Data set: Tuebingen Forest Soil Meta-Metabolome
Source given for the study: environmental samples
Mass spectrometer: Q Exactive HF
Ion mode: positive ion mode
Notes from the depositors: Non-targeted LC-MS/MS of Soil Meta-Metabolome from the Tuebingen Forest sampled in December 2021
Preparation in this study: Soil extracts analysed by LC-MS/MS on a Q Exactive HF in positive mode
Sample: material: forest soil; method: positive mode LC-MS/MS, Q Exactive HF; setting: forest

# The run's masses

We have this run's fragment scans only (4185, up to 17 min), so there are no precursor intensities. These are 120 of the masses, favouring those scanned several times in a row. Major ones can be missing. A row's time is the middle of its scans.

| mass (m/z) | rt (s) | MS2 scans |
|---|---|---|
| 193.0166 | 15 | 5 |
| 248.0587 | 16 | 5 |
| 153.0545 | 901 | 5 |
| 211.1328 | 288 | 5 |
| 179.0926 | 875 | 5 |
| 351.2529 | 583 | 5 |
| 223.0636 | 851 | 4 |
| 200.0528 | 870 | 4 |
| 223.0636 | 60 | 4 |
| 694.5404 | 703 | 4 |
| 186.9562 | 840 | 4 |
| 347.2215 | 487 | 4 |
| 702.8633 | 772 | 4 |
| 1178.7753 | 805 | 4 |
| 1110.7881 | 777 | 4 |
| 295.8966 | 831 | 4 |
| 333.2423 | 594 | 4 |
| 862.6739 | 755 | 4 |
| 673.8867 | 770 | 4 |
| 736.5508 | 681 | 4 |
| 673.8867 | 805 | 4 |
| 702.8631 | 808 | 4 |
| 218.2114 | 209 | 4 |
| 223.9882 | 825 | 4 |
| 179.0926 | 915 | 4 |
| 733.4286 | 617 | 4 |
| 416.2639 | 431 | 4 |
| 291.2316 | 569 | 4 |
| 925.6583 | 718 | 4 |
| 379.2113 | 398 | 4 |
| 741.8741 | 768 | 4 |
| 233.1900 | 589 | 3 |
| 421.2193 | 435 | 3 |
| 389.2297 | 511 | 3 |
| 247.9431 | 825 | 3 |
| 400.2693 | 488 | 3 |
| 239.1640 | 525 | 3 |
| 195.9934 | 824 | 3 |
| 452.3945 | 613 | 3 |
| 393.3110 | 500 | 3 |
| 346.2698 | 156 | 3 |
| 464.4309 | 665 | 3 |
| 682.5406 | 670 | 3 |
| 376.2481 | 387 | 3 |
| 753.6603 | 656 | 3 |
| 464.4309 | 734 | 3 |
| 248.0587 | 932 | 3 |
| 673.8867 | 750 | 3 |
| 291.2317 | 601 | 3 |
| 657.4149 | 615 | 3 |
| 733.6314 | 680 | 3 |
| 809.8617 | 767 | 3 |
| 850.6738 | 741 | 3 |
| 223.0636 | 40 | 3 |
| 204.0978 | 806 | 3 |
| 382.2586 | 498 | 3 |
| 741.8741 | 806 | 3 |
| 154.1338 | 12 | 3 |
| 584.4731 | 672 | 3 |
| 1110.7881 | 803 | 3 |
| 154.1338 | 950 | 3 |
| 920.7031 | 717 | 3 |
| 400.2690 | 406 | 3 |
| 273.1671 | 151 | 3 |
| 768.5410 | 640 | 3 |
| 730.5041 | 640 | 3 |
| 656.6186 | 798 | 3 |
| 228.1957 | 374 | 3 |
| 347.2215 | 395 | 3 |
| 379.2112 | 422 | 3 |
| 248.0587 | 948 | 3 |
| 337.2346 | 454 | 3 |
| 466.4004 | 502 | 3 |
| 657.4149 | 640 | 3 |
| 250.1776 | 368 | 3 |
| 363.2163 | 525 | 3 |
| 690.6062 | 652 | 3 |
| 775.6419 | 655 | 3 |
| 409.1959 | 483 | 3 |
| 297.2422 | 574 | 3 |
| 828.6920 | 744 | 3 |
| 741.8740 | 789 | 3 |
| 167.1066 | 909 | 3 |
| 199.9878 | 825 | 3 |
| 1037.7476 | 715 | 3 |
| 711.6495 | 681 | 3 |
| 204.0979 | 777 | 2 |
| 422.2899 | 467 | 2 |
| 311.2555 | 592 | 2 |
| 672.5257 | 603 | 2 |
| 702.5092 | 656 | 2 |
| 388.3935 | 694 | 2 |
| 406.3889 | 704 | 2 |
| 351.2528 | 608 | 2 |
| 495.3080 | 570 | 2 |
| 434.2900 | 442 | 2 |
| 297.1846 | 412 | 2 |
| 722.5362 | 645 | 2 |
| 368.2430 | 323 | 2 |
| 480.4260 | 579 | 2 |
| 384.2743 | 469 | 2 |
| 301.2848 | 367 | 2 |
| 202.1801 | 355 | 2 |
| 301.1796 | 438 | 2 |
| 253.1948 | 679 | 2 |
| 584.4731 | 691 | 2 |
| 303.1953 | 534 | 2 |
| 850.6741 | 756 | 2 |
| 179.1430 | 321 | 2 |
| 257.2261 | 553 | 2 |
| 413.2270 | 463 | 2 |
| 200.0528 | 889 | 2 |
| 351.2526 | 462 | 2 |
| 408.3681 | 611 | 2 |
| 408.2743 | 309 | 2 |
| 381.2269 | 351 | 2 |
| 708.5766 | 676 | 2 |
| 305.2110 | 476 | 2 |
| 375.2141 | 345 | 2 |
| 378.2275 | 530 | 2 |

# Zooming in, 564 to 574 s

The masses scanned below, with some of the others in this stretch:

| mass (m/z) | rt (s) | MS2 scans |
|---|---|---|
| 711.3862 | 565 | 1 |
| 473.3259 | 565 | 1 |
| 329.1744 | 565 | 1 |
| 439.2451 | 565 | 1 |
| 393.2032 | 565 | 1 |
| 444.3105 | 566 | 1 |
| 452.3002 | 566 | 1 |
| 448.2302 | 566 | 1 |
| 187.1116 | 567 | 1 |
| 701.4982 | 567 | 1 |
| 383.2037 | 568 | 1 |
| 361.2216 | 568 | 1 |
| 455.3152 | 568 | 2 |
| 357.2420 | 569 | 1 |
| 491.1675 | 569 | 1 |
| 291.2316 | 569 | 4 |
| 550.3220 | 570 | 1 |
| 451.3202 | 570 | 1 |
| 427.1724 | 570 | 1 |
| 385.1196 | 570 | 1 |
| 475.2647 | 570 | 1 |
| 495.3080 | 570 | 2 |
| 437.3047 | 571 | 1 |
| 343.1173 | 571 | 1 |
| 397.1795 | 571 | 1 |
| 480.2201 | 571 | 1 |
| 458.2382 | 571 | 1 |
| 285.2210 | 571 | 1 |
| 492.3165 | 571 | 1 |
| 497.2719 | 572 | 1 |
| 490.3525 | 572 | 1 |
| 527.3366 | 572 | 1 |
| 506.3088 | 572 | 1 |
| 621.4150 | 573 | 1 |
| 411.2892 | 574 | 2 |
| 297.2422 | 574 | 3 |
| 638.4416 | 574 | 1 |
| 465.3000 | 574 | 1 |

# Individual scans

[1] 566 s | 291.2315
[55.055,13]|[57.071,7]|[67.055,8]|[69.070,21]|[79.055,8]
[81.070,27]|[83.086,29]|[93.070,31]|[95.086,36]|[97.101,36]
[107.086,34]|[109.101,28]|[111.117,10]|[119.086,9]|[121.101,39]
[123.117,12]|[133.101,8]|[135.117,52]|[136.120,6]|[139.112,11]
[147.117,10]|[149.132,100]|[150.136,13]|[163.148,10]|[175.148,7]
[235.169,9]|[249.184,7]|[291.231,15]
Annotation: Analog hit: FA 18:3;O | [M+H-H2O]+ | delta +14.0157 | +CH2. (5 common, 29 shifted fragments) Ion formula C19H31O2+. Most simply one more CH2 (methylated form or homolog), position undetermined. The scaffold is a hypothesis.
Peak formulas, by exact mass: 55.055 = C4H7+; 57.071 = C4H9+; 67.055 = C5H7+; 69.070 = C5H9+; 79.055 = C6H7+; 81.070 = C6H9+; 83.086 = C6H11+; 93.070 = C7H9+; 95.086 = C7H11+; 97.101 = C7H13+; 107.086 = C8H11+; 109.101 = C8H13+; 111.117 = C8H15+; 119.086 = C9H11+; 123.117 = C9H15+; 135.117 = C10H15+; 147.117 = C11H15+; 149.132 = C11H17+; 163.148 = C12H19+; 175.148 = C13H19+; 235.169 = C15H23O2+ (C4H8 lost); 249.184 = C16H25O2+ (C3H6 lost); 291.231 = C19H31O2+ precursor

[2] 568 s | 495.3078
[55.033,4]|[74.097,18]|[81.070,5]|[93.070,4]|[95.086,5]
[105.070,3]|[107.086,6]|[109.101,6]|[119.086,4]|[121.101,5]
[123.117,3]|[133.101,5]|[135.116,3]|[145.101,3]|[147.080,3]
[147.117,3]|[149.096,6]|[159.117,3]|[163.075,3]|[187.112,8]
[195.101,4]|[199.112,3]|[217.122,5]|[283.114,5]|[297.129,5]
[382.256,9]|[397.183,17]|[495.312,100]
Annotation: By mass alone: 159.117 C12H15+, 149.096 C10H13O+, 147.117 C11H15+, 145.101 C11H13+, 123.117 C9H15+, 119.086 C9H11+, 109.101 C8H13+, 107.086 C8H11+, 105.070 C8H9+, 95.086 C7H11+, 93.070 C7H9+, 81.070 C6H9+.

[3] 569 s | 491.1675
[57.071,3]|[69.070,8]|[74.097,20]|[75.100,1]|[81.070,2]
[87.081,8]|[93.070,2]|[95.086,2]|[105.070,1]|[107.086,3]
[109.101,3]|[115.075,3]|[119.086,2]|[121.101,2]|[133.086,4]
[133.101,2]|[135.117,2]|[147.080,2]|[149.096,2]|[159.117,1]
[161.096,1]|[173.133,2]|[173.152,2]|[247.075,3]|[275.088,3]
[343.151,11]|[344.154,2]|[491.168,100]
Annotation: By mass alone: 173.133 C13H17+, 159.117 C12H15+, 149.096 C10H13O+, 135.117 C10H15+, 119.086 C9H11+, 115.075 C6H11O2+, 109.101 C8H13+, 107.086 C8H11+, 105.070 C8H9+, 95.086 C7H11+, 93.070 C7H9+, 87.081 C5H11O+, 81.070 C6H9+, 74.097 C4H12N+.

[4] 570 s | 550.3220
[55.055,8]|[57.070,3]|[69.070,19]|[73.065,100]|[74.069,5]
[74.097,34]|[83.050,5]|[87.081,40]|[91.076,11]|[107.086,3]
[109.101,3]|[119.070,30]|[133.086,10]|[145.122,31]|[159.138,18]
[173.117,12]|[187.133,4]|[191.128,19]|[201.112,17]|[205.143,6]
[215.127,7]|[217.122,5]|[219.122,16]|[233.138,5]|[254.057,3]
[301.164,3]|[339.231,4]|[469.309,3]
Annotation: Best ion formula, uncertain: C26H48NO11+.
Peak formulas, by exact mass: 55.055 = C4H7+; 69.070 = C5H9+; 73.065 = C4H9O+; 83.050 = C5H7O+; 87.081 = C5H11O+; 91.076 = C4H11O2+; 119.070 = C5H11O3+; 145.122 = C8H17O2+; 159.138 = C9H19O2+; 173.117 = C9H17O3+; 187.133 = C10H19O3+; 191.128 = C9H19O4+; 201.112 = C10H17O4+; 205.143 = C10H21O4+; 217.122 = C14H17O2+; 219.122 = C10H19O5+; 233.138 = C11H21O5+

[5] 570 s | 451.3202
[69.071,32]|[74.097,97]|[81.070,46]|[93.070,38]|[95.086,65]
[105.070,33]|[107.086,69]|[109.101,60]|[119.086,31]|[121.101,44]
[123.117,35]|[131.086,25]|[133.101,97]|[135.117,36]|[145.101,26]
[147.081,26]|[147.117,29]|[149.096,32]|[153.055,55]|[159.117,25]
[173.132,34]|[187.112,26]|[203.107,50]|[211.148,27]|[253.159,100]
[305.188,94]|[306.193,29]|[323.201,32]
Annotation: Ion formula C30H43O3+; adduct and structure open.
Peak formulas, by exact mass: 69.071 = C5H9+; 81.070 = C6H9+; 93.070 = C7H9+; 95.086 = C7H11+; 105.070 = C8H9+; 107.086 = C8H11+; 109.101 = C8H13+; 119.086 = C9H11+; 123.117 = C9H15+; 131.086 = C10H11+; 135.117 = C10H15+; 145.101 = C11H13+; 147.081 = C10H11O+; 147.117 = C11H15+; 149.096 = C10H13O+; 153.055 = C8H9O3+; 159.117 = C12H15+; 173.132 = C13H17+; 187.112 = C13H15O+; 203.107 = C13H15O2+; 211.148 = C16H19+; 253.159 = C18H21O+; 323.201 = C22H27O2+

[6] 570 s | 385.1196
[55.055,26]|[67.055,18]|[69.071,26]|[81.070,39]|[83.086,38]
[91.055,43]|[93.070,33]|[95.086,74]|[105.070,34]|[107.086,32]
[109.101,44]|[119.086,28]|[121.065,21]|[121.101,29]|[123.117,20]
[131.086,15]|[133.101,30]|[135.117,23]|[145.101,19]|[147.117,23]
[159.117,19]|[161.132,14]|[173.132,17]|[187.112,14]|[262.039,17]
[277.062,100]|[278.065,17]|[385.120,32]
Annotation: Candidate ion formulas, none certain: C21H22O5P+ 0.13. By mass alone: 173.132 C13H17+, 161.132 C12H17+, 159.117 C12H15+, 147.117 C11H15+, 145.101 C11H13+, 135.117 C10H15+, 131.086 C10H11+, 123.117 C9H15+, 121.065 C8H9O+, 119.086 C9H11+, 109.101 C8H13+, 107.086 C8H11+, 105.070 C8H9+, 95.086 C7H11+, 93.070 C7H9+, 91.055 C7H7+, 83.086 C6H11+, 81.070 C6H9+. Commonly read as 91.055 (benzyl or tropylium), though other structures fit.

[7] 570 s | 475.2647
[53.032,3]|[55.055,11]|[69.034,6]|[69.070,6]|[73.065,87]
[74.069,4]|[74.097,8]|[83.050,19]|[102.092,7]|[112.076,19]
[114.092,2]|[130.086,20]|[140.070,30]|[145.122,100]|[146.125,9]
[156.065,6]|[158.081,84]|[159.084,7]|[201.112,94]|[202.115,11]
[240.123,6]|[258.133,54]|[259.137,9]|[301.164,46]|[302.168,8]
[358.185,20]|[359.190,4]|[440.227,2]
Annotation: Candidate ion formulas, none certain: C22H39N2O9+ 0.60. If C22H39N2O9+: fragment formulas: 358.185 C17H28NO7+, 301.164 C15H25O6+, 258.133 C12H20NO5+, 240.123 C12H18NO4+, 201.112 C10H17O4+, 158.081 C7H12NO3+, 156.065 C7H10NO3+, 145.122 C8H17O2+, 140.070 C7H10NO2+, 130.086 C6H12NO2+, 112.076 C6H10NO+, 102.092 C5H12NO+, 83.050 C5H7O+, 74.097 C4H12N+, 73.065 C4H9O+, 69.070 C5H9+, 69.034 C4H5O+, 55.055 C4H7+.

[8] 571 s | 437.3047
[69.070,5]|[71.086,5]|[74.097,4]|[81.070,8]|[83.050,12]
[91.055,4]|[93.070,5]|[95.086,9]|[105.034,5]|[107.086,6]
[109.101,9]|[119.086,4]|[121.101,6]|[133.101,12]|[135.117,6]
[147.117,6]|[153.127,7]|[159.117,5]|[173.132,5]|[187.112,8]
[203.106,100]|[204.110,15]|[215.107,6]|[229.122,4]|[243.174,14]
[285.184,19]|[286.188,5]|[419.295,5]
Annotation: Best ion formula, uncertain: C29H41O3+.
Peak formulas, by exact mass: 69.070 = C5H9+; 71.086 = C5H11+; 81.070 = C6H9+; 83.050 = C5H7O+; 91.055 = C7H7+; 93.070 = C7H9+; 95.086 = C7H11+; 105.034 = C7H5O+; 107.086 = C8H11+; 109.101 = C8H13+; 119.086 = C9H11+; 135.117 = C10H15+; 147.117 = C11H15+; 153.127 = C10H17O+; 159.117 = C12H15+; 173.132 = C13H17+; 187.112 = C13H15O+; 203.106 = C13H15O2+; 215.107 = C14H15O2+; 229.122 = C15H17O2+; 243.174 = C17H23O+; 285.184 = C19H25O2+; 419.295 = C29H39O2+ (H2O lost)

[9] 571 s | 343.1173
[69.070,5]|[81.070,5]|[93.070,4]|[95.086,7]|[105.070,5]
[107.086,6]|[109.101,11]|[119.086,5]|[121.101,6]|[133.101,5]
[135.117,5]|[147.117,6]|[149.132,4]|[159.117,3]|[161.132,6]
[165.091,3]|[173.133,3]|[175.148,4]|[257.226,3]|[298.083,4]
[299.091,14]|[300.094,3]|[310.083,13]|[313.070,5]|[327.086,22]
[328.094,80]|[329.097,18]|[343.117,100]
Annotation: C19H19O6+; most likely C19H18O6 as [M+H]+. No structure assigned.
Peak formulas, by exact mass: 69.070 = C5H9+; 81.070 = C6H9+; 93.070 = C7H9+; 95.086 = C7H11+; 105.070 = C8H9+; 107.086 = C8H11+; 109.101 = C8H13+; 119.086 = C9H11+; 147.117 = C11H15+; 159.117 = C12H15+; 165.091 = C10H13O2+; 310.083 = C18H14O5+•; 327.086 = C18H15O6+ (CH4 lost); 328.094 = C18H16O6+•; 343.117 = C19H19O6+ precursor

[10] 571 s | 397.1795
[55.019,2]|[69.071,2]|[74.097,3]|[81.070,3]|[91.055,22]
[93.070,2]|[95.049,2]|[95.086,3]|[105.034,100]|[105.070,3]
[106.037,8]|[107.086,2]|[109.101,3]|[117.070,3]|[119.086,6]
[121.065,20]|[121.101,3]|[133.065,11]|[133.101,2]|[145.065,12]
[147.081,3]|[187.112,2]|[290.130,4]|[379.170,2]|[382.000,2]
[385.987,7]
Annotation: Precursor ion composition C27H25O3+; no structure assigned.
Peak formulas, by exact mass: 91.055 = C7H7+; 105.034 = C7H5O+; 119.086 = C9H11+; 121.065 = C8H9O+; 133.065 = C9H9O+; 145.065 = C10H9O+

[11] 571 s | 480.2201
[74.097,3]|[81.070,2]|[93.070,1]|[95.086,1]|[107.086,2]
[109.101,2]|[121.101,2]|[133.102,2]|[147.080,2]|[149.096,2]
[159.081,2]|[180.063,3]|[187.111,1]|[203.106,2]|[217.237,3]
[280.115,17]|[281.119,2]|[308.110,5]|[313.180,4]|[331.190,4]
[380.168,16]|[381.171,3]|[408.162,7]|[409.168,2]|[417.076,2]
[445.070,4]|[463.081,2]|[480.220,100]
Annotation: By mass alone: 109.101 C8H13+, 107.086 C8H11+, 95.086 C7H11+, 93.070 C7H9+, 81.070 C6H9+.

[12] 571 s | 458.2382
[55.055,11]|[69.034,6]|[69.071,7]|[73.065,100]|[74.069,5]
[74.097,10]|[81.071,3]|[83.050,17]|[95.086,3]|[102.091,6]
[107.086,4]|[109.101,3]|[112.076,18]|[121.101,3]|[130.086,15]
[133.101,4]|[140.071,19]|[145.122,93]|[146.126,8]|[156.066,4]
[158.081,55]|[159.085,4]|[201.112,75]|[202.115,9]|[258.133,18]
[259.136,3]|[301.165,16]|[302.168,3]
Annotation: Best ion formula, uncertain: C22H36NO9+.
Peak formulas, by exact mass: 55.055 = C4H7+; 69.034 = C4H5O+; 69.071 = C5H9+; 73.065 = C4H9O+; 74.097 = C4H12N+; 83.050 = C5H7O+; 102.091 = C5H12NO+; 112.076 = C6H10NO+; 130.086 = C6H12NO2+; 140.071 = C7H10NO2+; 145.122 = C8H17O2+; 158.081 = C7H12NO3+; 201.112 = C10H17O4+; 258.133 = C12H20NO5+; 301.165 = C15H25O6+

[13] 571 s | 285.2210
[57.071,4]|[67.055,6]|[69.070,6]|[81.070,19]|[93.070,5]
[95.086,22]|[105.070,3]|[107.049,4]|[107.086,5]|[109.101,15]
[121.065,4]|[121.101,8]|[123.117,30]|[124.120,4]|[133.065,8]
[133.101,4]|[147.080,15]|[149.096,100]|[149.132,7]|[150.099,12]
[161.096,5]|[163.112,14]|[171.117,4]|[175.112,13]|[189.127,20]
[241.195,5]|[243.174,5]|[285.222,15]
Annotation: Ion formula C20H29O+; adduct and structure open.
Peak formulas, by exact mass: 57.071 = C4H9+; 67.055 = C5H7+; 69.070 = C5H9+; 81.070 = C6H9+; 93.070 = C7H9+; 95.086 = C7H11+; 107.086 = C8H11+; 109.101 = C8H13+; 123.117 = C9H15+; 133.065 = C9H9O+; 147.080 = C10H11O+; 149.096 = C10H13O+; 149.132 = C11H17+; 161.096 = C11H13O+; 163.112 = C11H15O+; 175.112 = C12H15O+; 189.127 = C13H17O+ (C7H12 lost); 241.195 = C18H25+ (C2H4O lost); 243.174 = C17H23O+ (C3H6 lost); 285.222 = C20H29O+ precursor

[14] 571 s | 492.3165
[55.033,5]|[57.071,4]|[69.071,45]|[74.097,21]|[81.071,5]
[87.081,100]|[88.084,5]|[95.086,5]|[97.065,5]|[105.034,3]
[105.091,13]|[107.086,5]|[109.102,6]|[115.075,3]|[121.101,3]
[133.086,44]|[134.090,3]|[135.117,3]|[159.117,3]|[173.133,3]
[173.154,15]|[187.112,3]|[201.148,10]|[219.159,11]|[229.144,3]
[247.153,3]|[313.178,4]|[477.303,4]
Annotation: By mass alone: 173.154 C10H21O2+, 109.102 C8H13+, 105.091 C5H13O2+, 95.086 C7H11+, 87.081 C5H11O+.

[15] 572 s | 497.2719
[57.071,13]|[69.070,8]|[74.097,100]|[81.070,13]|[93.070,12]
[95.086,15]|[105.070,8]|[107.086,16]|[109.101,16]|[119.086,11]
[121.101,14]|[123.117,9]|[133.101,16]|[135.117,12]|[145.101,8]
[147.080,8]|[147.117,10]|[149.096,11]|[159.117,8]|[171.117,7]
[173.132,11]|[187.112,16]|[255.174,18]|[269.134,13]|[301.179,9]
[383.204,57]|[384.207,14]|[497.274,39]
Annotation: By mass alone: 173.132 C13H17+, 171.117 C13H15+, 159.117 C12H15+, 147.117 C11H15+, 147.080 C10H11O+, 145.101 C11H13+, 135.117 C10H15+, 123.117 C9H15+, 119.086 C9H11+, 109.101 C8H13+, 107.086 C8H11+, 105.070 C8H9+, 95.086 C7H11+, 93.070 C7H9+, 81.070 C6H9+, 74.097 C4H12N+, 69.070 C5H9+.

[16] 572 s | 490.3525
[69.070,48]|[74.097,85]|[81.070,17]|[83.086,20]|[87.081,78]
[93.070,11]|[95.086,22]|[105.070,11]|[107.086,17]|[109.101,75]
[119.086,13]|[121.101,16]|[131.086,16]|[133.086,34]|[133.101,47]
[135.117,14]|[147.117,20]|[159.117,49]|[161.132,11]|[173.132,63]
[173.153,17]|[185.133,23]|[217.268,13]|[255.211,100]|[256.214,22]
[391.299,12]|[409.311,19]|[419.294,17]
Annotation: Ion formula C29H48NO5+; adduct and structure open.
Peak formulas, by exact mass: 69.070 = C5H9+; 81.070 = C6H9+; 83.086 = C6H11+; 87.081 = C5H11O+; 93.070 = C7H9+; 95.086 = C7H11+; 105.070 = C8H9+; 107.086 = C8H11+; 109.101 = C8H13+; 119.086 = C9H11+; 131.086 = C10H11+; 135.117 = C10H15+; 147.117 = C11H15+; 159.117 = C12H15+; 161.132 = C12H17+; 173.132 = C13H17+; 173.153 = C10H21O2+; 185.133 = C14H17+; 255.211 = C19H27+; 391.299 = C28H39O+; 409.311 = C28H41O2+; 419.294 = C29H39O2+

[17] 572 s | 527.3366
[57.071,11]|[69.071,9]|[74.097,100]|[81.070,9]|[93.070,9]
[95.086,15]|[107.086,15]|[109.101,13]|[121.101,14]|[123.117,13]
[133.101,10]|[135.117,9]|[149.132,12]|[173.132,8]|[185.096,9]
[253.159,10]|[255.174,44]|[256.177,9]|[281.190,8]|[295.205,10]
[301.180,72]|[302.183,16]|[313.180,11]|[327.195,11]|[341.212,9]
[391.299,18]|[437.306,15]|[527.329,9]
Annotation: C32H47O6+; most likely C32H46O6 as [M+H]+. No structure assigned.
Peak formulas, by exact mass: 57.071 = C4H9+; 69.071 = C5H9+; 81.070 = C6H9+; 93.070 = C7H9+; 95.086 = C7H11+; 107.086 = C8H11+; 109.101 = C8H13+; 123.117 = C9H15+; 135.117 = C10H15+; 149.132 = C11H17+; 173.132 = C13H17+; 185.096 = C13H13O+; 253.159 = C18H21O+; 255.174 = C18H23O+; 281.190 = C20H25O+; 295.205 = C21H27O+; 301.180 = C19H25O3+; 313.180 = C20H25O3+; 327.195 = C21H27O3+; 341.212 = C22H29O3+; 391.299 = C28H39O+; 437.306 = C29H41O3+ (C3H6O3 lost)

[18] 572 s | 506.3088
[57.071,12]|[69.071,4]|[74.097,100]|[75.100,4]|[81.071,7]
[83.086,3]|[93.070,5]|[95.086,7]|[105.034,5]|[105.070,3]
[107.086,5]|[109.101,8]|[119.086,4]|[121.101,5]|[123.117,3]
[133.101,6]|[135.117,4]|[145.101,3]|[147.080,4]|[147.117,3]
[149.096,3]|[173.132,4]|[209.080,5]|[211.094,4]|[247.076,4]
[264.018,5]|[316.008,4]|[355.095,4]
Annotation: By mass alone: 109.101 C8H13+, 107.086 C8H11+, 95.086 C7H11+, 93.070 C7H9+.

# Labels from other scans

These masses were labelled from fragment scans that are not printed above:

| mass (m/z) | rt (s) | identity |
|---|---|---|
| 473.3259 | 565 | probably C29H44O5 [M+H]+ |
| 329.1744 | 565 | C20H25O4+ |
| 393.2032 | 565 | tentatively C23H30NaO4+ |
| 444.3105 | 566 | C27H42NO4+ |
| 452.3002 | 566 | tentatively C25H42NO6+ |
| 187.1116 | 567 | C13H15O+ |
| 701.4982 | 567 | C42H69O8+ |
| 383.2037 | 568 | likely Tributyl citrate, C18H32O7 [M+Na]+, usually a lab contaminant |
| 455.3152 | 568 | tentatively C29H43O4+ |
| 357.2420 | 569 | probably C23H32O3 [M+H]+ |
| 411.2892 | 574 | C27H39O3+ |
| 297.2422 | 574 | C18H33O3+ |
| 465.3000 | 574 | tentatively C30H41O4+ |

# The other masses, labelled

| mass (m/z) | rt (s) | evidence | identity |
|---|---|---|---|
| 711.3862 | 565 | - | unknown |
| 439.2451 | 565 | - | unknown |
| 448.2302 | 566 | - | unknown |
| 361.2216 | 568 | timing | probably [M+H]+ of the molecule that gives 383.2037 (likely Tributyl citrate), usually a lab contaminant |
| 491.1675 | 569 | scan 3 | unknown |
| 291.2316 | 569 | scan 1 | C19H31O2+ |
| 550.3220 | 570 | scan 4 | tentatively C26H48NO11+ |
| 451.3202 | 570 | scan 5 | C30H43O3+ |
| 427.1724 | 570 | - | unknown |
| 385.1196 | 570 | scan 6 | unknown |
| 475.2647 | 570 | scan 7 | unknown |
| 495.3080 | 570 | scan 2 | unknown |
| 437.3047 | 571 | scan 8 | tentatively C29H41O3+ |
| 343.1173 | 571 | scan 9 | probably C19H18O6 [M+H]+ |
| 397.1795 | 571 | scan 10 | C27H25O3+ |
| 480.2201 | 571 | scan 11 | unknown |
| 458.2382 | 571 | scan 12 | tentatively C22H36NO9+ |
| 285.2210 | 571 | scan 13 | C20H29O+ |
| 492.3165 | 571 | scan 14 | unknown |
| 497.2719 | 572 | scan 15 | unknown |
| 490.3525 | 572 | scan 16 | C29H48NO5+ |
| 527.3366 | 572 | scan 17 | probably C32H46O6 [M+H]+ |
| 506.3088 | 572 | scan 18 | unknown |
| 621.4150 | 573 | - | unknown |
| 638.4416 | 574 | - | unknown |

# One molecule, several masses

- At 568 s, 2 masses probably come from one molecule, likely Tributyl citrate (C18H32O7), usually a lab contaminant: 383.2037 [M+Na]+ and 361.2216 [M+H]+.